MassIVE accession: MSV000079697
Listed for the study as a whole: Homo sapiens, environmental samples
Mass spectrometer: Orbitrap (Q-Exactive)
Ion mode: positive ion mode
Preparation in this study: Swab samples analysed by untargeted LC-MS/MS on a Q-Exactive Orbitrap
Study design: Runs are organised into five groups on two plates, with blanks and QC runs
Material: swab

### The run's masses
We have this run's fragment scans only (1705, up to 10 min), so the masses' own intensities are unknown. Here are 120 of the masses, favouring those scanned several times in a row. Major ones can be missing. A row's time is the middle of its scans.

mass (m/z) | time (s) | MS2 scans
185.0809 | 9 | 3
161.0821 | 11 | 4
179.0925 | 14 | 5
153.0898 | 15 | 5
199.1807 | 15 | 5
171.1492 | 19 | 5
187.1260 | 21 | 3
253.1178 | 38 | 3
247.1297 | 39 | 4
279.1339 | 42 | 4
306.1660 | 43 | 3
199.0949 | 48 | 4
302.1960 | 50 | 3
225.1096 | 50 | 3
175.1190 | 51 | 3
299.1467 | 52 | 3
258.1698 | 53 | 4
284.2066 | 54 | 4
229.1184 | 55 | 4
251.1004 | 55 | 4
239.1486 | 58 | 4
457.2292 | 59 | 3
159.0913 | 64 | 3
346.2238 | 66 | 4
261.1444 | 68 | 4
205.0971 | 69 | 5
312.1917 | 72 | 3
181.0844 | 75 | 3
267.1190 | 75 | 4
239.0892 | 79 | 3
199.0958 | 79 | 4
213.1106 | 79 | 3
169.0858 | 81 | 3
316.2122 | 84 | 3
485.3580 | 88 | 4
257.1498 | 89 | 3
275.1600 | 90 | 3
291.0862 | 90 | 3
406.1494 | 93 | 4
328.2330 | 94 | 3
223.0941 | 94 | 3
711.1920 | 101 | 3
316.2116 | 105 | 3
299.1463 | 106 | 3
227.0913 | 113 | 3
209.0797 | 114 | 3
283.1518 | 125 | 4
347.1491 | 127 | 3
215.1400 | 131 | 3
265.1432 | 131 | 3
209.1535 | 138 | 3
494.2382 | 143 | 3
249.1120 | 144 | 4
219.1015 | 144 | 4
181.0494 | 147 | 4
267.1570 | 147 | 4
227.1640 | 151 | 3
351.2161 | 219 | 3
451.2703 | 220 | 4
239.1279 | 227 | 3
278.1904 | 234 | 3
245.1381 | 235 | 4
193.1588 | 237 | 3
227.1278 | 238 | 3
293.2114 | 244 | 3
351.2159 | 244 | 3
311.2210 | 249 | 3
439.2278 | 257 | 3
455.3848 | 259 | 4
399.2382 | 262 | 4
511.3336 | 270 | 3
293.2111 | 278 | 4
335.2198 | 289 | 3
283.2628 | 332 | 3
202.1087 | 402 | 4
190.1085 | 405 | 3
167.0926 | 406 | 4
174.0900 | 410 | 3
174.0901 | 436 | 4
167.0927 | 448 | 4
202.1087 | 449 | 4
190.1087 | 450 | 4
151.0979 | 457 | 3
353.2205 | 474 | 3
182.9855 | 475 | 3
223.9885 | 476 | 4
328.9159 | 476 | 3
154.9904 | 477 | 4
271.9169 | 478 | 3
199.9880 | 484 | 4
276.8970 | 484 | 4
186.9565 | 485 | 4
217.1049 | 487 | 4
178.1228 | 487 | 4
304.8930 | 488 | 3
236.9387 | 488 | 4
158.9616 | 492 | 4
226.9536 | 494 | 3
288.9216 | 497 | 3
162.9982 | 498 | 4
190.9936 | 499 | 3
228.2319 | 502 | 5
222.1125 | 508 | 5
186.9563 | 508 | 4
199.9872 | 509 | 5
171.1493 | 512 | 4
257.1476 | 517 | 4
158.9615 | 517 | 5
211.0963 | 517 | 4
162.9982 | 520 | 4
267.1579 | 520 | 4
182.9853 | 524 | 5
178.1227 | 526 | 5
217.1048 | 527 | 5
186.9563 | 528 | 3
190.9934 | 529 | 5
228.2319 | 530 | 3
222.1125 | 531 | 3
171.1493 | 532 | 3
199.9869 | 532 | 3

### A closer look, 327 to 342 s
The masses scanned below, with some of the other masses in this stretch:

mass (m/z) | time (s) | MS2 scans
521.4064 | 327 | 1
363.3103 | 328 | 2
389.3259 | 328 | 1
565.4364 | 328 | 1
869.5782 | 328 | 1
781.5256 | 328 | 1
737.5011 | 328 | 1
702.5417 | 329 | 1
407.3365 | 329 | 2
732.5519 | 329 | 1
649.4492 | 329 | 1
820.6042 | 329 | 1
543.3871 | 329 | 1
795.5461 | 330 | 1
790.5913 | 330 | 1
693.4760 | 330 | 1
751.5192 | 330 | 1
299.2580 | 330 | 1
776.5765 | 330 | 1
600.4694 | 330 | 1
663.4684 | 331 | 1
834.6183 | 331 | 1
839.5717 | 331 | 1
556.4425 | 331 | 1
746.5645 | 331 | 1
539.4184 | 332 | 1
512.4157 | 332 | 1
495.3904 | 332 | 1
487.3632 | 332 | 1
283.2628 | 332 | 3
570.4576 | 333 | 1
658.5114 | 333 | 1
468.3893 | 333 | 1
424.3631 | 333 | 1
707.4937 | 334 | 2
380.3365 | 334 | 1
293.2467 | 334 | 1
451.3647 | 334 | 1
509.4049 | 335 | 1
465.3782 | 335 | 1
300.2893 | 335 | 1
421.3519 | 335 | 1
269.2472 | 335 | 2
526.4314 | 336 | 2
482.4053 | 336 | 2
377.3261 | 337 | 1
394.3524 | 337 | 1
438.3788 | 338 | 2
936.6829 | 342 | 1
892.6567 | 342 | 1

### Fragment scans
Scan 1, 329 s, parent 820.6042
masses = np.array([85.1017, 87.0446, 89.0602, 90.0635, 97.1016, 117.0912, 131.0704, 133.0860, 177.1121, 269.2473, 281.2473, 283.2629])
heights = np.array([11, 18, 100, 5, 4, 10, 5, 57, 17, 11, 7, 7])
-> Low-mass fragments fit 133.0860 C6H13O3+, 117.0912 C6H13O2+, 89.0602 C4H9O2+, 87.0446 C4H7O2+, 85.1017 C6H13+. Possible markers: 133.0860 (polyethylene glycol unit), 89.0602 (polyethylene glycol unit). No confident formula. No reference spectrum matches.

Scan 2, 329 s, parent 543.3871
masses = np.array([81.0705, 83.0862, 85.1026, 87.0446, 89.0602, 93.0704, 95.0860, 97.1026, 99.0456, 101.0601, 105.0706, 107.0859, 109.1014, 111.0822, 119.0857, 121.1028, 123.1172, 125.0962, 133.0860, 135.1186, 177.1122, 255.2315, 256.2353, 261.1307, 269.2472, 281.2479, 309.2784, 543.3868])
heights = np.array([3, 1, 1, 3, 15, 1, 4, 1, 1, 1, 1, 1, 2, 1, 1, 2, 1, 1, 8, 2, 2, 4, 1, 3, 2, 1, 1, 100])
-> Ion C30H55O8+, likely [M+H]+ of C30H54O8; structure open. A better scan would help confirm this. Estimated probability 0.82.
Fragment ions: 81.0705 C6H9+; 83.0862 C6H11+; 87.0446 C4H7O2+; 93.0704 C7H9+; 95.0860 C7H11+; 101.0601 C5H9O2+; 105.0706 C8H9+; 107.0859 C8H11+; 109.1014 C8H13+; 119.0857 C9H11+; 123.1172 C9H15+; 125.0962 C8H13O+; 255.2315 C16H31O2+; 269.2472 C17H33O2+; 281.2479 C18H33O2+; 309.2784 C20H37O2+; 543.3868 C30H55O8+ (precursor)

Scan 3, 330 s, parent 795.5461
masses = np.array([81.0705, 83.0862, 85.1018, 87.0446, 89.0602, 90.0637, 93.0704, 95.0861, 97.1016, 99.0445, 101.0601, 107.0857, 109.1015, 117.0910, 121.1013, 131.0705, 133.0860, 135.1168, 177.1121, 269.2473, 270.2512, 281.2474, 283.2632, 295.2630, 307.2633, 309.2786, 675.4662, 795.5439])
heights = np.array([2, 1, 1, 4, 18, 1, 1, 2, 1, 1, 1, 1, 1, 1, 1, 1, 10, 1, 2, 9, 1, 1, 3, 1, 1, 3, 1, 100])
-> Low-mass fragments fit 133.0860 C6H13O3+, 121.1013 C9H13+, 117.0910 C6H13O2+, 109.1015 C8H13+, 107.0857 C8H11+, 101.0601 C5H9O2+, 99.0445 C5H7O2+, 97.1016 C7H13+, 95.0861 C7H11+, 89.0602 C4H9O2+, 87.0446 C4H7O2+, 81.0705 C6H9+. Possible markers: 133.0860 (polyethylene glycol unit), 89.0602 (polyethylene glycol unit). No confident formula. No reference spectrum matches.

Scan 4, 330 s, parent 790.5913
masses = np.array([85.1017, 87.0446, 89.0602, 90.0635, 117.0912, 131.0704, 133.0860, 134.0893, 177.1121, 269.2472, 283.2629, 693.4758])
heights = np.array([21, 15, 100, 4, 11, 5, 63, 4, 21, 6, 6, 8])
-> Ion C39H84NO14+, likely [M+NH4]+ of C39H80O14; structure open. Estimated probability 0.83.
Fragment ions: 85.1017 C6H13+; 87.0446 C4H7O2+; 89.0602 C4H9O2+; 117.0912 C6H13O2+; 131.0704 C6H11O3+; 133.0860 C6H13O3+; 177.1121 C8H17O4+; 269.2472 C17H33O2+; 283.2629 C18H35O2+
Chance of each structure for C39H80O14 [M+NH4]+: CCCCCCCCCCCCCOCCOCCOCCOCCOCCOCCOCCOCCOCCOCCOCCOCCOCCO 0.45; CC(C)CCCCCCCCCCOCCOCCOCCOCCOCCOCCOCCOCCOCCOCCOCCOCCOCCO 0.05; none of these 0.50

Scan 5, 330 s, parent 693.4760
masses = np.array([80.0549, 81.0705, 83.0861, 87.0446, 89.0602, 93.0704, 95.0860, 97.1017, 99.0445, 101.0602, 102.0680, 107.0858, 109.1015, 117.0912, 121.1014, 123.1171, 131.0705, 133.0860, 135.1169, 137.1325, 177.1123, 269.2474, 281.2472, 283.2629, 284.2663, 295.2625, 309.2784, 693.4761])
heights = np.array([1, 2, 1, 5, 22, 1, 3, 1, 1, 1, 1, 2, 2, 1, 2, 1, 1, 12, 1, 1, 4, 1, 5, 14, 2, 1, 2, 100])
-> Ion C34H70NaO12+, likely [M+Na]+ of C34H70O12; structure open. Estimated probability 0.71. Likely class: Organooxygen compounds. This ion alone may not settle the call.
Fragment ions: 81.0705 C6H9+; 83.0861 C6H11+; 87.0446 C4H7O2+; 89.0602 C4H9O2+; 93.0704 C7H9+; 95.0860 C7H11+; 97.1017 C7H13+; 99.0445 C5H7O2+; 101.0602 C5H9O2+; 107.0858 C8H11+; 109.1015 C8H13+; 117.0912 C6H13O2+; 121.1014 C9H13+; 123.1171 C9H15+; 131.0705 C6H11O3+; 133.0860 C6H13O3+; 135.1169 C10H15+; 137.1325 C10H17+; 177.1123 C8H17O4+; 269.2474 C17H33O2+; 281.2472 C18H33O2+; 283.2629 C18H35O2+; 295.2625 C19H35O2+; 309.2784 C20H37O2+; 693.4761 C34H70NaO12+ (precursor)

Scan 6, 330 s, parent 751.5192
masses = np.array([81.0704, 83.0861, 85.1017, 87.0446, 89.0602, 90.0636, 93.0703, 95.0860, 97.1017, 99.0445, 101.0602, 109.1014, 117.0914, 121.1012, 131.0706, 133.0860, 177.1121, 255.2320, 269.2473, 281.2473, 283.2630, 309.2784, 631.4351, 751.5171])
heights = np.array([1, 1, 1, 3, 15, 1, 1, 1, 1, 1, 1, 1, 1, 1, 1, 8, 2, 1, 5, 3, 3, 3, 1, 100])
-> Best ion formula, uncertain: C37H76NaO13+. This ion alone may not settle the call. Estimated probability 0.73.
Fragment ions: 81.0704 C6H9+; 83.0861 C6H11+; 85.1017 C6H13+; 87.0446 C4H7O2+; 89.0602 C4H9O2+; 93.0703 C7H9+; 95.0860 C7H11+; 97.1017 C7H13+; 99.0445 C5H7O2+; 101.0602 C5H9O2+; 109.1014 C8H13+; 117.0914 C6H13O2+; 121.1012 C9H13+; 131.0706 C6H11O3+; 133.0860 C6H13O3+; 177.1121 C8H17O4+; 255.2320 C16H31O2+; 269.2473 C17H33O2+; 281.2473 C18H33O2+; 283.2630 C18H35O2+; 309.2784 C20H37O2+; 751.5171 C37H76NaO13+ (precursor)

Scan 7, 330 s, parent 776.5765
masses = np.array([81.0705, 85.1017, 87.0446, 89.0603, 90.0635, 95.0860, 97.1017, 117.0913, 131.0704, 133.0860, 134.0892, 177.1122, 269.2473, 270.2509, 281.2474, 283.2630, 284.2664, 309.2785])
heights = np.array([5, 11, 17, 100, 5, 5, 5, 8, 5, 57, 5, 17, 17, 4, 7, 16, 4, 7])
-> Ion C38H82NO14+, likely [M+NH4]+ of C38H78O14; structure open. Estimated probability 0.87. Likely class: Organooxygen compounds.
Fragment ions: 81.0705 C6H9+; 85.1017 C6H13+; 87.0446 C4H7O2+; 89.0603 C4H9O2+; 95.0860 C7H11+; 97.1017 C7H13+; 117.0913 C6H13O2+; 131.0704 C6H11O3+; 133.0860 C6H13O3+; 177.1122 C8H17O4+; 269.2473 C17H33O2+; 281.2474 C18H33O2+; 283.2630 C18H35O2+; 309.2785 C20H37O2+

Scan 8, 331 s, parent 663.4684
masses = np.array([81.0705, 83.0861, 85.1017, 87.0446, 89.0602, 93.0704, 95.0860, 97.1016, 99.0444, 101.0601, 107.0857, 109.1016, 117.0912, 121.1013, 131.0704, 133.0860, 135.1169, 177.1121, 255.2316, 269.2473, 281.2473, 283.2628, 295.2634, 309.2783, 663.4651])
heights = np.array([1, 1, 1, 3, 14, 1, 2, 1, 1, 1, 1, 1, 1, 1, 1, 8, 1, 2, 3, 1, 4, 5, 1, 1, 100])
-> Tentative formulas, best first: C35H67O11+ 0.54. The first would be C35H66O11 as [M+H]+. Under C35H67O11+: assigned ions: 309.2783 C20H37O2+, 295.2634 C19H35O2+, 283.2628 C18H35O2+, 281.2473 C18H33O2+, 269.2473 C17H33O2+, 255.2316 C16H31O2+, 177.1121 C8H17O4+, 135.1169 C10H15+, 133.0860 C6H13O3+, 131.0704 C6H11O3+, 121.1013 C9H13+, 117.0912 C6H13O2+, 109.1016 C8H13+, 107.0857 C8H11+, 101.0601 C5H9O2+, 99.0444 C5H7O2+, 97.1016 C7H13+, 95.0860 C7H11+, 93.0704 C7H9+, 89.0602 C4H9O2+, 87.0446 C4H7O2+, 85.1017 C6H13+, 83.0861 C6H11+, 81.0705 C6H9+. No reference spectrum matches.

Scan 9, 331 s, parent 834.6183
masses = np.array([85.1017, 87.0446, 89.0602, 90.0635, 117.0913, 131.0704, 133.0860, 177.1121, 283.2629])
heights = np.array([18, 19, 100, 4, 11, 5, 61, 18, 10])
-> Tentatively CCCCCCCCCCCCCOCCOCCOCCOCCOCCOCCOCCOCCOCCOCCOCCOCCOCCOCCO or a related isomer (C41H84O15, [M+NH4]+). Estimated probability 0.51. Likely class: Organooxygen compounds.
Fragment ions: 85.1017 C6H13+; 87.0446 C4H7O2+; 89.0602 C4H9O2+; 117.0913 C6H13O2+; 131.0704 C6H11O3+; 133.0860 C6H13O3+; 177.1121 C8H17O4+; 283.2629 C18H35O2+
Chance of each structure for C41H84O15 [M+NH4]+: CCCCCCCCCCCCCOCCOCCOCCOCCOCCOCCOCCOCCOCCOCCOCCOCCOCCOCCO 0.37; CC(C)CCCCCCCCCCOCCOCCOCCOCCOCCOCCOCCOCCOCCOCCOCCOCCOCCOCCO 0.05; none of these 0.58

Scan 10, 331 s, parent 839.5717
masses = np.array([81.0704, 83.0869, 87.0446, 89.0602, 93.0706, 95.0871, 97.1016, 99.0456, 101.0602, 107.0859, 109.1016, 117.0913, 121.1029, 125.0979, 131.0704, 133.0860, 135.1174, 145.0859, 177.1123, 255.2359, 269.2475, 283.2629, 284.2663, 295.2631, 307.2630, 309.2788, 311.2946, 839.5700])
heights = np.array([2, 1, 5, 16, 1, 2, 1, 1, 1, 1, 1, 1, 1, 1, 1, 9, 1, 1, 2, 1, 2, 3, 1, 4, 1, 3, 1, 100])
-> Comes out with scan 9, and the two masses fit one molecule, C41H84O15, as [M+NH4]+ there and [M+Na]+ here. That would make the ion C41H84NaO15+.
Fragment ions: 81.0704 C6H9+; 87.0446 C4H7O2+; 89.0602 C4H9O2+; 93.0706 C7H9+; 97.1016 C7H13+; 101.0602 C5H9O2+; 107.0859 C8H11+; 109.1016 C8H13+; 117.0913 C6H13O2+; 131.0704 C6H11O3+; 133.0860 C6H13O3+; 135.1174 C10H15+; 145.0859 C7H13O3+; 177.1123 C8H17O4+; 269.2475 C17H33O2+; 283.2629 C18H35O2+; 295.2631 C19H35O2+; 307.2630 C20H35O2+; 309.2788 C20H37O2+; 311.2946 C20H39O2+; 839.5700 C41H84NaO15+ (precursor)

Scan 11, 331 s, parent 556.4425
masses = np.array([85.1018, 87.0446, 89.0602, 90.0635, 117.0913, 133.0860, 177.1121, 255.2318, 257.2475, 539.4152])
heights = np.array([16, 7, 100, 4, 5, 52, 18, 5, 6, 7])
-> Tentatively Octaethylene glycol monododecyl ether, CCCCCCCCCCCCOCCOCCOCCOCCOCCOCCOCCOCCO or a related isomer (C28H58O9, [M+NH4]+). Estimated probability 0.58. Likely class: Organooxygen compounds.
Fragment ions: 85.1018 C6H13+; 87.0446 C4H7O2+; 89.0602 C4H9O2+; 117.0913 C6H13O2+; 133.0860 C6H13O3+; 177.1121 C8H17O4+; 255.2318 C16H31O2+; 257.2475 C16H33O2+; 539.4152 C28H59O9+ (NH3 lost)

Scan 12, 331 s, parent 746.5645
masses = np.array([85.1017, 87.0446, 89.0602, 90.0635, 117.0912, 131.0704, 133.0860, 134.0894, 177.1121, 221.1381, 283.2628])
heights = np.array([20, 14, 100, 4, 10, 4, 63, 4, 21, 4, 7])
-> Tentatively CCCCCCCCCCCCCOCCOCCOCCOCCOCCOCCOCCOCCOCCOCCOCCOCCO or a related isomer (C37H76O13, [M+NH4]+). Estimated probability 0.51.
Fragment ions: 85.1017 C6H13+; 87.0446 C4H7O2+; 89.0602 C4H9O2+; 117.0912 C6H13O2+; 131.0704 C6H11O3+; 133.0860 C6H13O3+; 177.1121 C8H17O4+; 221.1381 C10H21O5+; 283.2628 C18H35O2+
Chance of each structure for C37H76O13 [M+NH4]+: CCCCCCCCCCCCCOCCOCCOCCOCCOCCOCCOCCOCCOCCOCCOCCOCCO 0.37; CC(C)CCCCCCCCCCOCCOCCOCCOCCOCCOCCOCCOCCOCCOCCOCCOCCO 0.04; none of these 0.59

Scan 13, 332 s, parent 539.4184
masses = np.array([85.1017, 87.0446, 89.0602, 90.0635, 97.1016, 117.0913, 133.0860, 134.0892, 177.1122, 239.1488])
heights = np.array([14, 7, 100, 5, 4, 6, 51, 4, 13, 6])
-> Low-mass fragments fit 133.0860 C6H13O3+, 117.0913 C6H13O2+, 89.0602 C4H9O2+, 87.0446 C4H7O2+, 85.1017 C6H13+. Possible markers: 133.0860 (polyethylene glycol unit), 89.0602 (polyethylene glycol unit). No confident formula. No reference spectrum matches.

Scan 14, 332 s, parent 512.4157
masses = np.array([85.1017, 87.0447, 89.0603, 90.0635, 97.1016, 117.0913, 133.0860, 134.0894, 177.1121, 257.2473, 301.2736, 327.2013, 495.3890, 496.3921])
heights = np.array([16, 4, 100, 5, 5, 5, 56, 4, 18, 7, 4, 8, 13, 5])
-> [M+NH4]+ of C26H54O8; probably Dodecylheptaglycol, CCCCCCCCCCCCOCCOCCOCCOCCOCCOCCOCCO or a near isomer. Estimated probability 0.70. Likely class: Organooxygen compounds.
Fragment ions: 85.1017 C6H13+; 87.0447 C4H7O2+; 89.0603 C4H9O2+; 97.1016 C7H13+; 117.0913 C6H13O2+; 133.0860 C6H13O3+; 177.1121 C8H17O4+; 257.2473 C16H33O2+; 327.2013 C14H31O8+ (C12H27N lost); 495.3890 C26H55O8+ (NH3 lost)

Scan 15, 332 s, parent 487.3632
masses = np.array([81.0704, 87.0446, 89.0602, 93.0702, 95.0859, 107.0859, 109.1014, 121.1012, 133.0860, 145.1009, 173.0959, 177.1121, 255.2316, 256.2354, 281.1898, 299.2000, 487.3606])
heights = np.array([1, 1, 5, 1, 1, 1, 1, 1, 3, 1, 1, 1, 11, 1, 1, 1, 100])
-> Tentative formulas, best first: C27H51O7+ 0.80. The first would be C27H50O7 as [M+H]+. Under C27H51O7+: peaks explained: 255.2316 C16H31O2+, 173.0959 C12H13O+, 145.1009 C11H13+, 121.1012 C9H13+, 109.1014 C8H13+, 107.0859 C8H11+, 95.0859 C7H11+, 93.0702 C7H9+, 87.0446 C4H7O2+, 81.0704 C6H9+. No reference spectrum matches.

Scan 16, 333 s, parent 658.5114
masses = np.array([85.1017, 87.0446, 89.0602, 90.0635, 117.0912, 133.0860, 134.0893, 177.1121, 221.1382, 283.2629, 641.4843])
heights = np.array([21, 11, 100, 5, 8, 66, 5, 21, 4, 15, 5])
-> Tentatively C13-Alcohol-10-ethoxylate, CCCCCCCCCCCCCOCCOCCOCCOCCOCCOCCOCCOCCOCCOCCO or a related isomer (C33H68O11, [M+NH4]+). Estimated probability 0.52. Likely class: Organooxygen compounds.
Fragment ions: 85.1017 C6H13+; 87.0446 C4H7O2+; 89.0602 C4H9O2+; 117.0912 C6H13O2+; 133.0860 C6H13O3+; 177.1121 C8H17O4+; 221.1382 C10H21O5+; 283.2629 C18H35O2+; 641.4843 C33H69O11+ (NH3 lost)
Chance of each structure for C33H68O11 [M+NH4]+: C13-Alcohol-10-ethoxylate, CCCCCCCCCCCCCOCCOCCOCCOCCOCCOCCOCCOCCOCCOCCO 0.41; CC(C)CCCCCCCCCCOCCOCCOCCOCCOCCOCCOCCOCCOCCOCCO 0.05; none of these 0.54

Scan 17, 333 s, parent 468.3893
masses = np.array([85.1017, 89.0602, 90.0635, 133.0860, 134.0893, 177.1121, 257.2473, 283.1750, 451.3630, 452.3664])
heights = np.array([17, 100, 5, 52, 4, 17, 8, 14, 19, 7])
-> Ion C24H54NO7+, likely [M+NH4]+ of C24H50O7; structure open. Estimated probability 0.81. Likely class: Organooxygen compounds.
Fragment ions: 85.1017 C6H13+; 257.2473 C16H33O2+; 283.1750 C12H27O7+ (C12H27N lost); 451.3630 C24H51O7+ (NH3 lost)
Chance of each structure for C24H50O7 [M+NH4]+: Hexaethylene glycol monododecyl ether, CCCCCCCCCCCCOCCOCCOCCOCCOCCOCCO 0.38; CCCCCCCCCCC(C)OCCOCCOCCOCCOCCOCCO (in silico) 0.05; none of these 0.57

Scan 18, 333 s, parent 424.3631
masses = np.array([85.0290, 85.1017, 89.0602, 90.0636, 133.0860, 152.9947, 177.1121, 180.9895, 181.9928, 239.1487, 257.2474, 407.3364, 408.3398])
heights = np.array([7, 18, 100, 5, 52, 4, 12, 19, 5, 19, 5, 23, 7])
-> [M+NH4]+ of C22H46O6; probably Laureth-5, CCCCCCCCCCCCOCCOCCOCCOCCOCCO or a near isomer. Estimated probability 0.72. Likely class: Organooxygen compounds.
Fragment ions: 85.0290 C4H5O2+; 85.1017 C6H13+; 239.1487 C10H23O6+ (C12H27N lost); 407.3364 C22H47O6+ (NH3 lost)

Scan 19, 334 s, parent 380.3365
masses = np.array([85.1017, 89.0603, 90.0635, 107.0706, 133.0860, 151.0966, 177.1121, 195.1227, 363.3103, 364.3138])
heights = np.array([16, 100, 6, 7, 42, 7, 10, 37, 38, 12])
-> [M+NH4]+ of C20H42O5; probably 3,6,9,12-Tetraoxatetracosan-1-ol, CCCCCCCCCCCCOCCOCCOCCOCCO or a near isomer. Estimated probability 0.82.
Fragment ions: 85.1017 C6H13+; 107.0706 C4H11O3+; 151.0966 C6H15O4+; 195.1227 C8H19O5+ (C12H27N lost); 363.3103 C20H43O5+ (NH3 lost)

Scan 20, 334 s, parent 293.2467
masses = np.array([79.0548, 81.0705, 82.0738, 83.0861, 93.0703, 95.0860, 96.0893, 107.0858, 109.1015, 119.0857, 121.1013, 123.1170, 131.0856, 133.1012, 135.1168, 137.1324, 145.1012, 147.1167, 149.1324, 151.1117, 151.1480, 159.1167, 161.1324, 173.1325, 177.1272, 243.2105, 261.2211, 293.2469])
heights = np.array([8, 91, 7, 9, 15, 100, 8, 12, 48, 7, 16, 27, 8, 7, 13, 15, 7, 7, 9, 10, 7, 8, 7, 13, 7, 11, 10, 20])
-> A weak lead: FA 18:3 methyl ester, C19H32O2, [M+H]+. Estimated probability 0.54.
Fragment ions: 79.0548 C6H7+; 81.0705 C6H9+; 83.0861 C6H11+; 93.0703 C7H9+; 95.0860 C7H11+ (C12H22O2 lost); 107.0858 C8H11+ (C11H22O2 lost); 109.1015 C8H13+ (C11H20O2 lost); 119.0857 C9H11+ (C10H22O2 lost); 121.1013 C9H13+ (C10H20O2 lost); 123.1170 C9H15+ (C10H18O2 lost); 131.0856 C10H11+; 133.1012 C10H13+ (C9H20O2 lost); 135.1168 C10H15+ (C9H18O2 lost); 137.1324 C10H17+ (C9H16O2 lost); 145.1012 C11H13+; 147.1167 C11H15+ (C8H18O2 lost); 149.1324 C11H17+ (C8H16O2 lost); 151.1117 C10H15O+ (C9H18O lost); 151.1480 C11H19+ (C8H14O2 lost); 159.1167 C12H15+; 161.1324 C12H17+ (C7H16O2 lost); 177.1272 C12H17O+ (C7H16O lost); 243.2105 C18H27+; 261.2211 C18H29O+ (CH4O lost); 293.2469 C19H33O2+ (precursor)

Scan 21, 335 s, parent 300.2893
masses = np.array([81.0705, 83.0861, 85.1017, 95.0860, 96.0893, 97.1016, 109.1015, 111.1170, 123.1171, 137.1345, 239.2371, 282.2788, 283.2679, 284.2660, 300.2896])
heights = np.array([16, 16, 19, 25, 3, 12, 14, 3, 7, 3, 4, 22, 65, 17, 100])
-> Composition C18H38NO2+; not identified further. Estimated probability 1.00. Likely class: Organonitrogen compounds.
Fragment ions: 81.0705 C6H9+; 83.0861 C6H11+; 85.1017 C6H13+; 95.0860 C7H11+; 97.1016 C7H13+; 109.1015 C8H13+; 111.1170 C8H15+ (C10H23NO2 lost); 123.1171 C9H15+; 239.2371 C16H31O+ (C2H7NO lost); 282.2788 C18H36NO+ (H2O lost); 300.2896 C18H38NO2+ (precursor)

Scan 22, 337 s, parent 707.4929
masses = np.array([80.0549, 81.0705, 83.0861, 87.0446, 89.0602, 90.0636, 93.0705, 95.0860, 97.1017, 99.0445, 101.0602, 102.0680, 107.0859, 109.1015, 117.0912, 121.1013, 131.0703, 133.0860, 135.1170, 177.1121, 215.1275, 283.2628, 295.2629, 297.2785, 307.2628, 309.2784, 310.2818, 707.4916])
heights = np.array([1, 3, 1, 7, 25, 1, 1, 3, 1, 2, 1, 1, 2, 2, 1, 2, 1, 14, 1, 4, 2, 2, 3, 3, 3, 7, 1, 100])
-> Tentative formulas, best first: C37H71O12+ 0.77. The first would be C37H70O12 as [M+H]+. Under C37H71O12+: fragment formulas: 309.2784 C20H37O2+, 307.2628 C20H35O2+, 297.2785 C19H37O2+, 295.2629 C19H35O2+, 283.2628 C18H35O2+, 215.1275 C11H19O4+, 177.1121 C8H17O4+, 135.1170 C10H15+, 133.0860 C6H13O3+, 131.0703 C6H11O3+, 121.1013 C9H13+, 117.0912 C6H13O2+, 109.1015 C8H13+, 107.0859 C8H11+, 101.0602 C5H9O2+, 99.0445 C5H7O2+, 97.1017 C7H13+, 95.0860 C7H11+, 93.0705 C7H9+, 89.0602 C4H9O2+, 87.0446 C4H7O2+, 83.0861 C6H11+, 81.0705 C6H9+. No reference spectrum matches.

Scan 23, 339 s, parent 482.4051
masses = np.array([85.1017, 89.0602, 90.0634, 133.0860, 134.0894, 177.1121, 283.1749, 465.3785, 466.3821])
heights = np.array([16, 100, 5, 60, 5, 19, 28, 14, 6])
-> Ion C25H56NO7+, likely [M+NH4]+ of C25H52O7; structure open. Estimated probability 0.86.
Fragment ions: 85.1017 C6H13+; 283.1749 C12H27O7+ (C13H29N lost); 465.3785 C25H53O7+ (NH3 lost)
Chance of each structure for C25H52O7 [M+NH4]+: CCCCCCCCCCCCCOCCOCCOCCOCCOCCOCCO 0.27; CCCCCCCCCCCC(C)OCCOCCOCCOCCOCCOCCO (in silico) 0.08; none of these 0.65

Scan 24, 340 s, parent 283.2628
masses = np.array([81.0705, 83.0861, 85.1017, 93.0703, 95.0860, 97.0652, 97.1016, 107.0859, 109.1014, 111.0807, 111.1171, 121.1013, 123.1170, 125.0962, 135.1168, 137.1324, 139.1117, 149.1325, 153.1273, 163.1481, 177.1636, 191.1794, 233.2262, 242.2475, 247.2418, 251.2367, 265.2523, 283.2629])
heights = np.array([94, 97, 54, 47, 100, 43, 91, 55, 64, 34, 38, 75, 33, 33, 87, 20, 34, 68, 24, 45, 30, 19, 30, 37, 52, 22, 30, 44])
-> [M+H]+ of C18H34O2. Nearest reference: FA 18:1; the fit is partial. Belongs to fatty acid.
Fragment ions: 81.0705 C6H9+; 83.0861 C6H11+; 85.1017 C6H13+ (C12H22O2 lost); 93.0703 C7H9+; 95.0860 C7H11+ (C11H24O2 lost); 97.0652 C6H9O+ (C12H26O lost); 97.1016 C7H13+ (C11H22O2 lost); 107.0859 C8H11+; 109.1014 C8H13+ (C10H22O2 lost); 111.0807 C7H11O+ (C11H24O lost); 111.1171 C8H15+ (C10H20O2 lost); 121.1013 C9H13+; 123.1170 C9H15+ (C9H20O2 lost); 125.0962 C8H13O+ (C10H22O lost); 135.1168 C10H15+; 137.1324 C10H17+ (C8H18O2 lost); 139.1117 C9H15O+ (C9H20O lost); 149.1325 C11H17+; 247.2418 C18H31+ (2 H2O lost); 265.2523 C18H33O+ (H2O lost); 283.2629 C18H35O2+ (precursor)

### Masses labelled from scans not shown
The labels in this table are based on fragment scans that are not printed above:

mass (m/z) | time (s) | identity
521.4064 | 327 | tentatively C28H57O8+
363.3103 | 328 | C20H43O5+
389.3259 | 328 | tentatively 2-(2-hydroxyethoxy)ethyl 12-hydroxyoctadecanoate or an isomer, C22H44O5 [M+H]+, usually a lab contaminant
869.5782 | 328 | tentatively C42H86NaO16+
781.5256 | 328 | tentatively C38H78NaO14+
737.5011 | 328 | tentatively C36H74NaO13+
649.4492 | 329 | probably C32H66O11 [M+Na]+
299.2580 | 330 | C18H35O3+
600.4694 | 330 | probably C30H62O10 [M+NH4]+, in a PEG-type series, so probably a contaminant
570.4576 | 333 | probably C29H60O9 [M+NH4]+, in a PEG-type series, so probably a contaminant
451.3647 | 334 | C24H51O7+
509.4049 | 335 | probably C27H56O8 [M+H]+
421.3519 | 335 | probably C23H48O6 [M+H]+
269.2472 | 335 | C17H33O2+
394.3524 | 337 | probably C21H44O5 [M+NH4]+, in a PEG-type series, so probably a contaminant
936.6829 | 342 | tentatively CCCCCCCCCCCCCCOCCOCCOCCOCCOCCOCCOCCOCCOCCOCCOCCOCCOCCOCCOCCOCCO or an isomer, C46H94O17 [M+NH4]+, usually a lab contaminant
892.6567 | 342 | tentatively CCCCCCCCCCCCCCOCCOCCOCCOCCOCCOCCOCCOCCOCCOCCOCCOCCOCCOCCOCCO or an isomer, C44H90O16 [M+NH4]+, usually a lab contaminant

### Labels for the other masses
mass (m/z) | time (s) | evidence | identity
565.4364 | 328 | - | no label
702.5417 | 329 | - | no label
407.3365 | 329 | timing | probably [M+H]+ of the molecule that gives 424.3631 (likely Laureth-5 or an isomer), usually a lab contaminant
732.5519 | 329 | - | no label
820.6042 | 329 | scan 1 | no label
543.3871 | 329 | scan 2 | probably C30H54O8 [M+H]+
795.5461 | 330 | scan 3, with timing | probably [M+Na]+ of the molecule that gives 790.5913 (C39H80O14)
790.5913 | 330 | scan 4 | probably C39H80O14 [M+NH4]+
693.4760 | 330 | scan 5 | probably C34H70O12 [M+Na]+
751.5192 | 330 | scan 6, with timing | probably [M+Na]+ of the molecule that gives 746.5645 (C37H76O13), usually a lab contaminant
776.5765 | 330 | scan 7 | probably C38H78O14 [M+NH4]+
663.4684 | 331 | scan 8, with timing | probably [M+Na]+ of the molecule that gives 658.5114 (tentatively C13-Alcohol-10-ethoxylate or an isomer), usually a lab contaminant
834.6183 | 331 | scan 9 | tentatively CCCCCCCCCCCCCOCCOCCOCCOCCOCCOCCOCCOCCOCCOCCOCCOCCOCCOCCO or an isomer, C41H84O15 [M+NH4]+, usually a lab contaminant
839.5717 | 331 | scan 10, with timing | probably [M+Na]+ of the molecule that gives 834.6183 (C41H84O15), usually a lab contaminant
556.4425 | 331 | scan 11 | tentatively Octaethylene glycol monododecyl ether or an isomer, C28H58O9 [M+NH4]+, usually a lab contaminant
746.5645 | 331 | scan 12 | tentatively CCCCCCCCCCCCCOCCOCCOCCOCCOCCOCCOCCOCCOCCOCCOCCOCCO or an isomer, C37H76O13 [M+NH4]+, usually a lab contaminant
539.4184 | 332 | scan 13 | no label
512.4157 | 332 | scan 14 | likely Dodecylheptaglycol or an isomer, C26H54O8 [M+NH4]+, usually a lab contaminant
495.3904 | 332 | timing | probably [M+H]+ of the molecule that gives 512.4157 (likely Dodecylheptaglycol or an isomer), usually a lab contaminant
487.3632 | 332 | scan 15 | no label
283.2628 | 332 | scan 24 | tentatively FA 18:1 or an isomer, C18H34O2 [M+H]+
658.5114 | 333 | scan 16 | tentatively C13-Alcohol-10-ethoxylate or an isomer, C33H68O11 [M+NH4]+, usually a lab contaminant
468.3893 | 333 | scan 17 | probably C24H50O7 [M+NH4]+, in a PEG-type series, so probably a contaminant
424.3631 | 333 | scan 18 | likely Laureth-5 or an isomer, C22H46O6 [M+NH4]+, usually a lab contaminant
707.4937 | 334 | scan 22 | no label
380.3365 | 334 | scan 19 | likely 3,6,9,12-Tetraoxatetracosan-1-ol or an isomer, C20H42O5 [M+NH4]+, usually a lab contaminant
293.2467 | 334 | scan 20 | tentatively FA 18:3 methyl ester, C19H32O2 [M+H]+
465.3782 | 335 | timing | probably [M+H]+ of the molecule that gives 482.4053 (C25H52O7), in a PEG-type series, so probably a contaminant
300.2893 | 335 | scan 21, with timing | probably [M+NH4]+ of the molecule that gives 283.2628 (tentatively FA 18:1 or an isomer)
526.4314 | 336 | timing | probably [M+NH4]+ of the molecule that gives 509.4049 (C27H56O8)
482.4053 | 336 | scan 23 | probably C25H52O7 [M+NH4]+, in a PEG-type series, so probably a contaminant
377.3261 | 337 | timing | probably [M+H]+ of the molecule that gives 394.3524 (C21H44O5), in a PEG-type series, so probably a contaminant
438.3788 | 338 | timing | probably [M+NH4]+ of the molecule that gives 421.3519 (C23H48O6)

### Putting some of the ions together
- At 330 s, 2 masses probably come from one molecule, C39H80O14: 790.5913 [M+NH4]+ and 795.5461 [M+Na]+.
- At 331 s, 2 masses probably come from one molecule, tentatively CCCCCCCCCCCCCOCCOCCOCCOCCOCCOCCOCCOCCOCCOCCOCCOCCOCCOCCO or an isomer (C41H84O15), usually a lab contaminant: 834.6183 [M+NH4]+ and 839.5717 [M+Na]+.
- At 331 s, 2 masses probably come from one molecule, tentatively CCCCCCCCCCCCCOCCOCCOCCOCCOCCOCCOCCOCCOCCOCCOCCOCCO or an isomer (C37H76O13), usually a lab contaminant: 746.5645 [M+NH4]+ and 751.5192 [M+Na]+.
- At 332 s, 2 masses probably come from one molecule, likely Dodecylheptaglycol or an isomer (C26H54O8), usually a lab contaminant: 512.4157 [M+NH4]+ and 495.3904 [M+H]+.
- At 332 s, 2 masses probably come from one molecule, tentatively FA 18:1 or an isomer (C18H34O2): 283.2628 [M+H]+ and 300.2893 [M+NH4]+.
- At 333 s, 2 masses probably come from one molecule, tentatively C13-Alcohol-10-ethoxylate or an isomer (C33H68O11), usually a lab contaminant: 658.5114 [M+NH4]+ and 663.4684 [M+Na]+.
- At 333 s, 2 masses probably come from one molecule, likely Laureth-5 or an isomer (C22H46O6), usually a lab contaminant: 424.3631 [M+NH4]+ and 407.3365 [M+H]+.
- At 335 s, 2 masses probably come from one molecule, C27H56O8: 509.4049 [M+H]+ and 526.4314 [M+NH4]+.
- At 335 s, 2 masses probably come from one molecule, C23H48O6: 421.3519 [M+H]+ and 438.3788 [M+NH4]+.
- At 336 s, 2 masses probably come from one molecule, C25H52O7, in a PEG-type series, so probably a contaminant: 482.4053 [M+NH4]+ and 465.3782 [M+H]+.
- At 337 s, 2 masses probably come from one molecule, C21H44O5, in a PEG-type series, so probably a contaminant: 394.3524 [M+NH4]+ and 377.3261 [M+H]+.